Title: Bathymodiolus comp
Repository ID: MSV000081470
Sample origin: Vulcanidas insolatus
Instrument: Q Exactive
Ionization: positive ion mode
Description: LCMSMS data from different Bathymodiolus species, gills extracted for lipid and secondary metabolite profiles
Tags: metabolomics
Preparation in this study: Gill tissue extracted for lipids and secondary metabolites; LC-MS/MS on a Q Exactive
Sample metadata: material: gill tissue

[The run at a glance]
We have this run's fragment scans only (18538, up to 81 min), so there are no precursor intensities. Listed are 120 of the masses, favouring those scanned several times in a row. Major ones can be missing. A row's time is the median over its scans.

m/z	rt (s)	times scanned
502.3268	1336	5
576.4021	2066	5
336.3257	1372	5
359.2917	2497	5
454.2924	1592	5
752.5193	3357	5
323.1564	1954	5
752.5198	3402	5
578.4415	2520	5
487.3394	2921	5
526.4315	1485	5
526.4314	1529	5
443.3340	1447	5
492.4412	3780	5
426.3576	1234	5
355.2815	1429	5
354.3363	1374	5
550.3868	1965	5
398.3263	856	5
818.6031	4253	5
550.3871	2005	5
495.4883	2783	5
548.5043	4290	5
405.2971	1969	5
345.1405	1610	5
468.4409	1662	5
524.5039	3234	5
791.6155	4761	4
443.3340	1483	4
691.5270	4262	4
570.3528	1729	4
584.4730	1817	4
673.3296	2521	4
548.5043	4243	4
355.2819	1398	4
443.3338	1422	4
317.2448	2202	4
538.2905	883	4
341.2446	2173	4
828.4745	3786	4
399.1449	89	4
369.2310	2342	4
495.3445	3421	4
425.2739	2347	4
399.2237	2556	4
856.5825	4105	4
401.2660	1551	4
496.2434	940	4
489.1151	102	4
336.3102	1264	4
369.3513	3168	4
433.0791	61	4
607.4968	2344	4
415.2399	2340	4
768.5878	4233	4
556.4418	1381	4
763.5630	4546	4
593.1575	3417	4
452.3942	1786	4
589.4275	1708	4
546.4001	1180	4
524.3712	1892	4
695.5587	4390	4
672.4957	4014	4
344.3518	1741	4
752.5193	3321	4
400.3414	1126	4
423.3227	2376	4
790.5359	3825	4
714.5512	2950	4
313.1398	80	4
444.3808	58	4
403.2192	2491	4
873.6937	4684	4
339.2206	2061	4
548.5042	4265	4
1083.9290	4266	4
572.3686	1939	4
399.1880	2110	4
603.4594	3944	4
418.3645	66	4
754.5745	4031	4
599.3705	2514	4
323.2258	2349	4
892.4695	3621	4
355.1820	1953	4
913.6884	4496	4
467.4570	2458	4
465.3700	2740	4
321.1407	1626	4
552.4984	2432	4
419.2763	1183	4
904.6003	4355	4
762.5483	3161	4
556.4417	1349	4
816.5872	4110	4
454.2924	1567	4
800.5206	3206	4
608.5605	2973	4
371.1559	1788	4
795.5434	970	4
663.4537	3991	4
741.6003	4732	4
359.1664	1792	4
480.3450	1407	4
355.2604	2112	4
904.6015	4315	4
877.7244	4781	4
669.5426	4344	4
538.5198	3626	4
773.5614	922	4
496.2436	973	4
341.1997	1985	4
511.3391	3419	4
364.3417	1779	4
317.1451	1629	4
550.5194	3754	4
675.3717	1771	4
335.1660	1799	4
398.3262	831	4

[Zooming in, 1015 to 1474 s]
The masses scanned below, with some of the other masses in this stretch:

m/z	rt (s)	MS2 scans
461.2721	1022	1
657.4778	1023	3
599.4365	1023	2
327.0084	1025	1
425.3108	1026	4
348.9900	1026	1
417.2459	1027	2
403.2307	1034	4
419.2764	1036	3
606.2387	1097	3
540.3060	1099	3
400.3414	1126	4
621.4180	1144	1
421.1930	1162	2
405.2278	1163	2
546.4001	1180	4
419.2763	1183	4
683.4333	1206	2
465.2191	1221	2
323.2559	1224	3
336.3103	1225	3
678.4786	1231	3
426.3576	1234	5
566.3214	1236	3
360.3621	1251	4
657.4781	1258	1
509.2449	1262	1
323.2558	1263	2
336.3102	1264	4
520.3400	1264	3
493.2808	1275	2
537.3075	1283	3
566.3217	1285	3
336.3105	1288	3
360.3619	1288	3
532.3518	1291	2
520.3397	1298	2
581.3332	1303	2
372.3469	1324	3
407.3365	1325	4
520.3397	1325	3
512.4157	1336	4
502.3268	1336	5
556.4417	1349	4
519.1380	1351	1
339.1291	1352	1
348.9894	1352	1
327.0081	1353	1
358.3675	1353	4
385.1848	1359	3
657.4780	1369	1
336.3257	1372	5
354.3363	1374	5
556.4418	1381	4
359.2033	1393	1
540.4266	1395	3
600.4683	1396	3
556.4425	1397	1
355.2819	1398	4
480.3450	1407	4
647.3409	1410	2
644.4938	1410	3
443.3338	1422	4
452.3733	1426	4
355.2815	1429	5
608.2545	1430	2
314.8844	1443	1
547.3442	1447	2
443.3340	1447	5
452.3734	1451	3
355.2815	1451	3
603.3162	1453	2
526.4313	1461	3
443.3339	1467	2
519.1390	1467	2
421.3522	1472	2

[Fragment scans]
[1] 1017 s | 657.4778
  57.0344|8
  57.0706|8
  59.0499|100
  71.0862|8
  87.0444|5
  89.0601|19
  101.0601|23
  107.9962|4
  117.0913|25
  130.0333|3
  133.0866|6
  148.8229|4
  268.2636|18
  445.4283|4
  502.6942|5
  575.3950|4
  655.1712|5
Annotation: Tentatively PPG (11), CC(O)COC(C)COC(C)COC(C)COC(C)COC(C)COC(C)COC(C)COC(C)COC(C)COC(C)CO (C33H68O12, [M+H]+). Likely class: Organooxygen compounds.
Ranked candidates for C33H68O12 [M+H]+:
- 67% PPG (11), CC(O)COC(C)COC(C)COC(C)COC(C)COC(C)COC(C)COC(C)COC(C)COC(C)COC(C)CO
- 33% not listed
Annotated peaks:
- 57.0344: C3H5O+
- 57.0706: C4H9+
- 59.0499: C3H7O+
- 71.0862: C5H11+
- 87.0444: C4H7O2+
- 89.0601: C4H9O2+
- 101.0601: C5H9O2+
- 117.0913: C6H13O2+
- 133.0866: C6H13O3+

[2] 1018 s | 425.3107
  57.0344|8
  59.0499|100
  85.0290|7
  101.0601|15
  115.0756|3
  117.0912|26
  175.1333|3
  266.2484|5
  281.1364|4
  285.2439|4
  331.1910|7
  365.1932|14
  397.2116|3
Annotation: [M+H]+ of C21H44O8, probably PPG (7), CC(O)COC(C)COC(C)COC(C)COC(C)COC(C)COC(C)CO. Likely class: Organooxygen compounds.
Ranked candidates for C21H44O8 [M+H]+:
- 71% PPG (7), CC(O)COC(C)COC(C)COC(C)COC(C)COC(C)COC(C)CO
- 29% not listed
Annotated peaks:
- 57.0344: C3H5O+
- 59.0499: C3H7O+
- 85.0290: C4H5O2+
- 101.0601: C5H9O2+
- 117.0912: C6H13O2+

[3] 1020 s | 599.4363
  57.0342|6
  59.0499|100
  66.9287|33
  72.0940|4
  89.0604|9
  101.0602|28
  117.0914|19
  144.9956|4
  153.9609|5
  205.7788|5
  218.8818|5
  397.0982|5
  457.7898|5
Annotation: [M+H]+ of C30H62O11; a weak lead is CC(O)COC(C)COC(C)COC(C)COC(C)COCC(C)OCC(C)OCC(C)OCC(C)OCC(C)O or something close to it. Likely class: Organooxygen compounds.
Annotated peaks:
- 57.0342: C3H5O+
- 59.0499: C3H7O+
- 89.0604: C4H9O2+
- 101.0602: C5H9O2+
- 117.0914: C6H13O2+

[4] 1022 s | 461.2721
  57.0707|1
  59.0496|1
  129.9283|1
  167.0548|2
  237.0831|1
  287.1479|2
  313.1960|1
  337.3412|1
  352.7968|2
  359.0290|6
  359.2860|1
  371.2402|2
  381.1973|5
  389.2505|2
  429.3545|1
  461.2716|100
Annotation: Best ion formula, uncertain: C21H42NaO9+. This scan alone may not settle the call.

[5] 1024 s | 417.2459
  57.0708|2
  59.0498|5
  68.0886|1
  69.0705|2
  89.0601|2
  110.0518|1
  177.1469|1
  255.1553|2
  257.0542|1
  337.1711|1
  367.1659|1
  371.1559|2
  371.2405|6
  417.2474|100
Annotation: Ranked ion formulas (unconfirmed): C25H37O3S+ 0.21. Fragments with one fitting formula: 89.0601 C4H9O2+, 69.0705 C5H9+, 59.0498 C3H7O+. Commonly read as 89.0601 (polyethylene glycol unit), though other structures fit.

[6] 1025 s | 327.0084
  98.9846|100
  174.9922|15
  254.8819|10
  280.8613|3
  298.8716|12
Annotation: Best ion formula, uncertain: C9H19Cl3O4P+. Likely class: Organic phosphoric acids and derivatives.
Ranked candidates for C9H18Cl3O4P [M+H]+:
- 22% Tris(1-chloro-2-propyl)phosphate, CC(CCl)OP(=O)(OC(C)CCl)OC(C)CCl
- 78% not listed

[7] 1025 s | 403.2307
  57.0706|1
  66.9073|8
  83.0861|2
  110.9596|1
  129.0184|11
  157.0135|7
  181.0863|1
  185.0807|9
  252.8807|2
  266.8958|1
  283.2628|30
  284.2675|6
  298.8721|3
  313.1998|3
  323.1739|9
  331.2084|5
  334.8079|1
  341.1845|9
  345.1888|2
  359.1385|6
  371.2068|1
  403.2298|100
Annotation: Fragments with one fitting formula: 157.0135 C6H5O5+, 129.0184 C5H5O4+, 83.0861 C6H11+.

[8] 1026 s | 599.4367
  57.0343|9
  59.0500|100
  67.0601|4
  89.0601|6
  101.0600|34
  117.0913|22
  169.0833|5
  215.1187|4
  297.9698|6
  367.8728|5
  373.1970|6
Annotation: [M+H]+ of C30H62O11; a weak lead is CC(O)COC(C)COC(C)COC(C)COC(C)COCC(C)OCC(C)OCC(C)OCC(C)OCC(C)O or something close to it. Likely class: Organooxygen compounds.
Annotated peaks:
- 57.0343: C3H5O+
- 59.0500: C3H7O+
- 89.0601: C4H9O2+
- 101.0600: C5H9O2+
- 117.0913: C6H13O2+

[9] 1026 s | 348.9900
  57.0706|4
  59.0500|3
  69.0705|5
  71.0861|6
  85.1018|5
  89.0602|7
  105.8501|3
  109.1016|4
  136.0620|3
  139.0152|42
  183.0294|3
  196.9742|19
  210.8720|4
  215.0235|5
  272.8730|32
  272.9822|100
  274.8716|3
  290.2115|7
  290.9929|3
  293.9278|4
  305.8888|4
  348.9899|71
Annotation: Likely Tris(1-chloro-2-propyl)phosphate, CC(CCl)OP(=O)(OC(C)CCl)OC(C)CCl or a close isomer (C9H18Cl3O4P, [M+Na]+). Likely class: Organic phosphoric acids and derivatives.
Ranked candidates for C9H18Cl3O4P [M+Na]+:
- 48% Tris(1-chloro-2-propyl)phosphate, CC(CCl)OP(=O)(OC(C)CCl)OC(C)CCl
- 9% Tris(3-chloropropyl) phosphate, O=P(OCCCCl)(OCCCCl)OCCCCl
- 6% Tris(2-chloropropyl) phosphate, CC(Cl)COP(=O)(OCC(C)Cl)OCC(C)Cl
- 5% bis(1-chloropropan-2-yl) 2-chloropropyl phosphate, CC(Cl)COP(=O)(OC(C)CCl)OC(C)CCl
- 32% not listed
Annotated peaks:
- 69.0705: C5H9+
- 71.0861: C5H11+
- 85.1018: C6H13+
- 109.1016: C8H13+
- 348.9899: precursor

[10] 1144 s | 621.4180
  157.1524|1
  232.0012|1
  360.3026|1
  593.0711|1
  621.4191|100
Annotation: Ion formula C30H62NaO11+; adduct and structure open. Another ion of the same compound would help confirm this.

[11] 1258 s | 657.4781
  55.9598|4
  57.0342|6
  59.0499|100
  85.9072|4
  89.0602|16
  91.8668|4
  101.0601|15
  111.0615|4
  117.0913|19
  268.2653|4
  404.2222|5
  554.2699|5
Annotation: [M+H]+ of C33H68O12, probably PPG (11), CC(O)COC(C)COC(C)COC(C)COC(C)COC(C)COC(C)COC(C)COC(C)COC(C)COC(C)CO. Likely class: Organooxygen compounds.
Ranked candidates for C33H68O12 [M+H]+:
- 89% PPG (11), CC(O)COC(C)COC(C)COC(C)COC(C)COC(C)COC(C)COC(C)COC(C)COC(C)COC(C)CO
- 11% not listed
Annotated peaks:
- 57.0342: C3H5O+
- 59.0499: C3H7O+
- 89.0602: C4H9O2+ (piece *COC(C)CO)
- 101.0601: C5H9O2+
- 117.0913: C6H13O2+

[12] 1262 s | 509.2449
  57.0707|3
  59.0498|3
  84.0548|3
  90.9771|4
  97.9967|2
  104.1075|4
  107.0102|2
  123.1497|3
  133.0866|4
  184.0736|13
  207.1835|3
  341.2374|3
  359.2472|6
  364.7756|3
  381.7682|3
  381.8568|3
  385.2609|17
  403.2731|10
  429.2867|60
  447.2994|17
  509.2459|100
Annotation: Fragments with one fitting formula: 133.0866 C6H13O3+, 104.1075 C5H14NO+, 59.0498 C3H7O+.

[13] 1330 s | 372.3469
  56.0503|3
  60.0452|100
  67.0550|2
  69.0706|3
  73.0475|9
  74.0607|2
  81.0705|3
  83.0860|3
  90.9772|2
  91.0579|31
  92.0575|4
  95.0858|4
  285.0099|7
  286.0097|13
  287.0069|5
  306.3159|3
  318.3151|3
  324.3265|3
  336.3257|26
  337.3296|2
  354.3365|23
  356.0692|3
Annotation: Ion C22H46NO3+, likely [M+H]+ of C22H45NO3; structure open.
Annotated peaks:
- 60.0452: C2H6NO+

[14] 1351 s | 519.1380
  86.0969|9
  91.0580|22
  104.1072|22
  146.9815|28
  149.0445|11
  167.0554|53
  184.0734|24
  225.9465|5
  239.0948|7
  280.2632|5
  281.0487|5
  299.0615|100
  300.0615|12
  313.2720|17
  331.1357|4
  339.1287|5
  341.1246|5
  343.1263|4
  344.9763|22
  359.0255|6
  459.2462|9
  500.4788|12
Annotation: Likely metal adduct ion.

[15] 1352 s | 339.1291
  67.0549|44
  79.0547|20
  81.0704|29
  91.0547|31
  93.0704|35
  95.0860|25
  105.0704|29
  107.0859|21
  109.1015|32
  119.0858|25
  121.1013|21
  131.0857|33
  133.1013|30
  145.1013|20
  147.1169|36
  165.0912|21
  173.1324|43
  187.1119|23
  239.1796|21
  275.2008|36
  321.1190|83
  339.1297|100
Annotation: Losses from the precursor: H2O to 321.1190. Fragments with one fitting formula: 133.1013 C10H13+, 131.0857 C10H11+, 121.1013 C9H13+, 119.0858 C9H11+, 109.1015 C8H13+, 107.0859 C8H11+, 105.0704 C8H9+, 95.0860 C7H11+, 93.0704 C7H9+, 91.0547 C7H7+, 81.0704 C6H9+, 79.0547 C6H7+, 67.0549 C5H7+. Commonly read as 91.0547 (benzyl or tropylium), though other structures fit.

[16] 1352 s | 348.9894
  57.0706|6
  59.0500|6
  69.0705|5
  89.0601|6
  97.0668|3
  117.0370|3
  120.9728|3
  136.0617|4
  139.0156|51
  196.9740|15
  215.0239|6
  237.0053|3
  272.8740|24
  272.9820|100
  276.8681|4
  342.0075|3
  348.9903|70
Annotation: Ion formula C9H18Cl3NaO4P+; adduct and structure open.

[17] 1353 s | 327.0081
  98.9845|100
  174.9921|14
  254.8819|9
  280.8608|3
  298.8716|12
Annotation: Best ion formula, uncertain: C9H19Cl3O4P+. Likely class: Organic phosphoric acids and derivatives.
Ranked candidates for C9H18Cl3O4P [M+H]+:
- 22% Tris(1-chloro-2-propyl)phosphate, CC(CCl)OP(=O)(OC(C)CCl)OC(C)CCl
- 78% not listed

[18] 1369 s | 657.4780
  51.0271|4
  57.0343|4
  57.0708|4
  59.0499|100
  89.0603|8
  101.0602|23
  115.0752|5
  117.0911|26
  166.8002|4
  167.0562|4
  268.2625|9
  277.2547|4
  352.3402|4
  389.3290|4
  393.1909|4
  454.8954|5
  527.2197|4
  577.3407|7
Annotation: [M+H]+ of C33H68O12, probably PPG (11), CC(O)COC(C)COC(C)COC(C)COC(C)COC(C)COC(C)COC(C)COC(C)COC(C)COC(C)CO. Likely class: Organooxygen compounds.
Ranked candidates for C33H68O12 [M+H]+:
- 89% PPG (11), CC(O)COC(C)COC(C)COC(C)COC(C)COC(C)COC(C)COC(C)COC(C)COC(C)COC(C)CO
- 11% not listed
Annotated peaks:
- 57.0343: C3H5O+
- 59.0499: C3H7O+
- 89.0603: C4H9O2+ (piece *COC(C)CO)
- 101.0602: C5H9O2+
- 115.0752: C6H11O2+
- 117.0911: C6H13O2+

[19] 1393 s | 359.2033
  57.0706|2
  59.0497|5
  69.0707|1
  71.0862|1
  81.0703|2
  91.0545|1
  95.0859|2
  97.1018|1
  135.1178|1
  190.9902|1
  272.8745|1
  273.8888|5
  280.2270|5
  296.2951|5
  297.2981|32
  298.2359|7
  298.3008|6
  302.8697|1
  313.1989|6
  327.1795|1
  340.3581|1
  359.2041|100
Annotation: Losses from the precursor: CH2O2 to 313.1989. Fragments with one fitting formula: 95.0859 C7H11+, 59.0497 C3H7O+, 57.0706 C4H9+.

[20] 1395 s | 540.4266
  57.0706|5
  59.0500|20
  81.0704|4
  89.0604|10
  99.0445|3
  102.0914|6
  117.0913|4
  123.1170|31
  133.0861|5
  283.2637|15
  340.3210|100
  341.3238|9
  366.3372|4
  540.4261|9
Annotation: Ion C31H58NO6+, likely [M+H]+ of C31H57NO6; structure open. Likely class: Fatty Acyls.
Ranked candidates for C31H57NO6 [M+H]+:
- 23% CCCCCCCCCCCCCCCC(=O)OCCN1C(C)(C)CC(OC(=O)CCC(=O)O)CC1(C)C (in silico)
- 77% not listed
Annotated peaks:
- 57.0706: C4H9+
- 59.0500: C3H7O+
- 102.0914: C5H12NO+
- 123.1170: C9H15+
- 283.2637: C18H35O2+
- 340.3210: C21H42NO2+
- 366.3372: C23H44NO2+
- 540.4261: precursor

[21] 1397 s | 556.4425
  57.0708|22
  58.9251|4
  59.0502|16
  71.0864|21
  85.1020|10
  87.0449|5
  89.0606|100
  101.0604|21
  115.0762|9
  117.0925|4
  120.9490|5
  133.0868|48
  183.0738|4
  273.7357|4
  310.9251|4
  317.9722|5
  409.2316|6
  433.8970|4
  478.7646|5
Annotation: Likely Octaethylene glycol monododecyl ether, CCCCCCCCCCCCOCCOCCOCCOCCOCCOCCOCCOCCO or a close isomer (C28H58O9, [M+NH4]+). Likely class: Organooxygen compounds.
Annotated peaks:
- 57.0708: C4H9+
- 59.0502: C3H7O+
- 71.0864: C5H11+
- 85.1020: C6H13+
- 87.0449: C4H7O2+
- 89.0606: C4H9O2+
- 101.0604: C5H9O2+
- 115.0762: C6H11O2+
- 133.0868: C6H13O3+

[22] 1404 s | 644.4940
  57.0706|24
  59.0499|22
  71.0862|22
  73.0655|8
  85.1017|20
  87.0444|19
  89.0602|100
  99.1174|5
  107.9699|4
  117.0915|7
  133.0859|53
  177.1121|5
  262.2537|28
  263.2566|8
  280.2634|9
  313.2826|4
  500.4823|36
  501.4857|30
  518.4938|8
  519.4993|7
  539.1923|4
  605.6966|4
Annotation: Ion formula C32H70NO11+; adduct and structure open.
Annotated peaks:
- 57.0706: C4H9+
- 59.0499: C3H7O+
- 71.0862: C5H11+
- 73.0655: C4H9O+
- 85.1017: C6H13+
- 87.0444: C4H7O2+
- 89.0602: C4H9O2+
- 99.1174: C7H15+
- 117.0915: C6H13O2+
- 133.0859: C6H13O3+
- 177.1121: C8H17O4+
- 262.2537: C18H32N+
- 280.2634: C18H34NO+

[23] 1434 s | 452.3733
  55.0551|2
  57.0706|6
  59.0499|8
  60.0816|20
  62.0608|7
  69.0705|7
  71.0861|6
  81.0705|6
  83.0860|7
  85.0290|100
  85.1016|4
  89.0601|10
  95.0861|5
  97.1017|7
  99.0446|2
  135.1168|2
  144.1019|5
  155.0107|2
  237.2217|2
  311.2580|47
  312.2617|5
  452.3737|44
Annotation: Ion formula C27H50NO4+; adduct and structure open. Likely class: Fatty Acyls.
Annotated peaks:
- 57.0706: C4H9+
- 59.0499: C3H7O+
- 60.0816: C3H10N+
- 62.0608: C2H8NO+
- 69.0705: C5H9+
- 71.0861: C5H11+
- 81.0705: C6H9+
- 83.0860: C6H11+
- 85.0290: C4H5O2+
- 85.1016: C6H13+
- 95.0861: C7H11+
- 97.1017: C7H13+
- 144.1019: C7H14NO2+
- 452.3737: precursor

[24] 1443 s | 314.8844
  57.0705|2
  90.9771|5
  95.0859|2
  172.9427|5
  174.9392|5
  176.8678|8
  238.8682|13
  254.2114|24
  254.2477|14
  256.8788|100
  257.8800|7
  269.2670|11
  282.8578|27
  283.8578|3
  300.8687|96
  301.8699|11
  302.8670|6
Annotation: Likely inorganic or metal-containing ion.

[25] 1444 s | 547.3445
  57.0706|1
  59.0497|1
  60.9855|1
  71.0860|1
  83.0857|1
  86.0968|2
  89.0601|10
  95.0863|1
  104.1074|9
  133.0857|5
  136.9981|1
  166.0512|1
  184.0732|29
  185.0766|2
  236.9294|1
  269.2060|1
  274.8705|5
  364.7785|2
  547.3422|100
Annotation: Fragments with one fitting formula: 104.1074 C5H14NO+, 89.0601 C4H9O2+, 86.0968 C5H12N+, 83.0857 C6H11+. Commonly read as 104.1074 (choline), 89.0601 (polyethylene glycol unit), though other structures fit.

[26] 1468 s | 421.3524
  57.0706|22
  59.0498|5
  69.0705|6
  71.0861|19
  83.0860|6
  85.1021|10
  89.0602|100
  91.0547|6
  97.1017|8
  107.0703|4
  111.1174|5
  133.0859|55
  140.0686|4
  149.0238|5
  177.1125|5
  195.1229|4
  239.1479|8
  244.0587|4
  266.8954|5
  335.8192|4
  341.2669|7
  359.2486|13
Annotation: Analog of Laureth-5 (CCCCCCCCCCCCOCCOCCOCCOCCOCCO); mass difference +14.0157, +CH2. So [M+H]+ of C23H48O6. The formula is firmer than the structure.
Annotated peaks:
- 57.0706: C4H9+
- 59.0498: C3H7O+
- 69.0705: C5H9+
- 71.0861: C5H11+
- 83.0860: C6H11+
- 85.1021: C6H13+
- 97.1017: C7H13+
- 111.1174: C8H15+
- 195.1229: C8H19O5+

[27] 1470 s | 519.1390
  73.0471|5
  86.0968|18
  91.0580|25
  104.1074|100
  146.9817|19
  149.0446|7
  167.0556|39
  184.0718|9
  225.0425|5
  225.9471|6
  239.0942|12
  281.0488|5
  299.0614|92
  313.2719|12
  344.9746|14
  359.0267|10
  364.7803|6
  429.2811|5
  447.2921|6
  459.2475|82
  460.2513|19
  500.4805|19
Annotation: Fragments with one fitting formula: 104.1074 C5H14NO+, 86.0968 C5H12N+. Commonly read as 104.1074 (choline), though other structures fit.

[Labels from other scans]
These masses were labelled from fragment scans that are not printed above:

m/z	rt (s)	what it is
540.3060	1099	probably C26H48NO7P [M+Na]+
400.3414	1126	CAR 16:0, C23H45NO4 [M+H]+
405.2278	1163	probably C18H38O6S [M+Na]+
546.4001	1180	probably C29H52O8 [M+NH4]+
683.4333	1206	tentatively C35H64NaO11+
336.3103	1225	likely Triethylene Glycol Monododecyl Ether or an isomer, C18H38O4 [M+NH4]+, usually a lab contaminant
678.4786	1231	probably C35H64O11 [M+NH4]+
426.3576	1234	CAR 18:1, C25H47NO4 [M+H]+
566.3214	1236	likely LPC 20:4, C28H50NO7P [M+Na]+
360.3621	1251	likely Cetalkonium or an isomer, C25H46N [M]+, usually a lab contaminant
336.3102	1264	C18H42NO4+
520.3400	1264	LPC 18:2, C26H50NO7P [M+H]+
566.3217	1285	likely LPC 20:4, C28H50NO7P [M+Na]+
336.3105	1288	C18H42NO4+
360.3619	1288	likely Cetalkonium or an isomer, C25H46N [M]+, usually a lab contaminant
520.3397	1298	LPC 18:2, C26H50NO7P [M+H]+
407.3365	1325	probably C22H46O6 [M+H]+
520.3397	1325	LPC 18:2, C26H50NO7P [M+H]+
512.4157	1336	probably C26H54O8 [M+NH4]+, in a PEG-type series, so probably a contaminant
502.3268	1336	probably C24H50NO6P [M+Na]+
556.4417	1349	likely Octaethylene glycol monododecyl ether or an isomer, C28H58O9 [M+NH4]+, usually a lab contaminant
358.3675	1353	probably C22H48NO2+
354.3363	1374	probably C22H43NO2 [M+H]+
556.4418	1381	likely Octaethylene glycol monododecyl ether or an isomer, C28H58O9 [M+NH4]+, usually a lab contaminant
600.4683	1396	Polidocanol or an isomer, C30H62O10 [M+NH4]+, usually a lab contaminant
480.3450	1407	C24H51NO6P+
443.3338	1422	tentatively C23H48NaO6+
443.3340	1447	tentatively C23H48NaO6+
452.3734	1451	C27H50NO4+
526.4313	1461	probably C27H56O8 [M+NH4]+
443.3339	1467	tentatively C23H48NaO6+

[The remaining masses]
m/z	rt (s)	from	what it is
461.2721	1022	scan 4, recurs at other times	tentatively C21H42NaO9+ (perhaps background, or a peak's tail)
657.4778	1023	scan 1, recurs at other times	tentatively PPG (11), C33H68O12 [M+H]+, usually a lab contaminant (perhaps background, or a peak's tail)
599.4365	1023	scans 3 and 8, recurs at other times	tentatively CC(O)COC(C)COC(C)COC(C)COC(C)COCC(C)OCC(C)OCC(C)OCC(C)OCC(C)O or an isomer, C30H62O11 [M+H]+, usually a lab contaminant (perhaps background, or a peak's tail)
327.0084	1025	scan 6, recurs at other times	tentatively C9H19Cl3O4P+ (perhaps background, or a peak's tail)
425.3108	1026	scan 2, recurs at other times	likely PPG (7), C21H44O8 [M+H]+, usually a lab contaminant (perhaps background, or a peak's tail)
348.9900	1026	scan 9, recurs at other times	likely Tris(1-chloro-2-propyl)phosphate or an isomer, C9H18Cl3O4P [M+Na]+, usually a lab contaminant (perhaps background, or a peak's tail)
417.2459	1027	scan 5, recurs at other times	no label (perhaps background, or a peak's tail)
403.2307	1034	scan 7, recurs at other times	no label (perhaps background, or a peak's tail)
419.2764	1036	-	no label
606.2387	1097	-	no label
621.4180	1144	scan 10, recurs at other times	probably C30H62NaO11+ (perhaps background, or a peak's tail)
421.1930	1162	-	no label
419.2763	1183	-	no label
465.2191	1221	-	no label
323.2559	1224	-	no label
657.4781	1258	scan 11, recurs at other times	likely PPG (11), C33H68O12 [M+H]+, usually a lab contaminant (perhaps background, or a peak's tail)
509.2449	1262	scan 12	no label
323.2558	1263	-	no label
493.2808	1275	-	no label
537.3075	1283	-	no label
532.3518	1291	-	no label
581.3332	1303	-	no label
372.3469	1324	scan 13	probably C22H45NO3 [M+H]+
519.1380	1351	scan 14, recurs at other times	probably a metal adduct ion (perhaps background, or a peak's tail)
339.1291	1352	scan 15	no label
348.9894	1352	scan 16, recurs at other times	probably C9H18Cl3NaO4P+ (perhaps background, or a peak's tail)
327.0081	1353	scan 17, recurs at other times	tentatively C9H19Cl3O4P+ (perhaps background, or a peak's tail)
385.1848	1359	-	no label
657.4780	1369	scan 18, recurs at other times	likely PPG (11), C33H68O12 [M+H]+, usually a lab contaminant (perhaps background, or a peak's tail)
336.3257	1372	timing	probably [M+H-H2O]+ of the molecule that gives 354.3363 (C22H43NO2)
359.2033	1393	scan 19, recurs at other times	no label (perhaps background, or a peak's tail)
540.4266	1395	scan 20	probably C31H57NO6 [M+H]+
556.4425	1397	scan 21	likely Octaethylene glycol monododecyl ether or an isomer, C28H58O9 [M+NH4]+, usually a lab contaminant
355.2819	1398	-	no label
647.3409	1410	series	probably a PEG-type polymer or detergent, one of a series with steps of C2H4O
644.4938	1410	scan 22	C32H70NO11+, in a PEG-type series, so probably a contaminant
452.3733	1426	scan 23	C27H50NO4+
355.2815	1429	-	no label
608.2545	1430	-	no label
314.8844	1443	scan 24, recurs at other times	probably an inorganic or metal-containing ion (perhaps background, or a peak's tail)
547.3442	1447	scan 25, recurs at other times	no label (perhaps background, or a peak's tail)
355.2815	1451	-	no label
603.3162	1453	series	probably a PEG-type polymer or detergent, one of a series with steps of C2H4O
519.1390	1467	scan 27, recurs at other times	no label (perhaps background, or a peak's tail)
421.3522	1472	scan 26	probably C23H48O6 [M+H]+

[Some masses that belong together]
- At 1374 s, 2 masses probably come from one molecule, C22H43NO2: 354.3363 [M+H]+ and 336.3257 [M+H-H2O]+.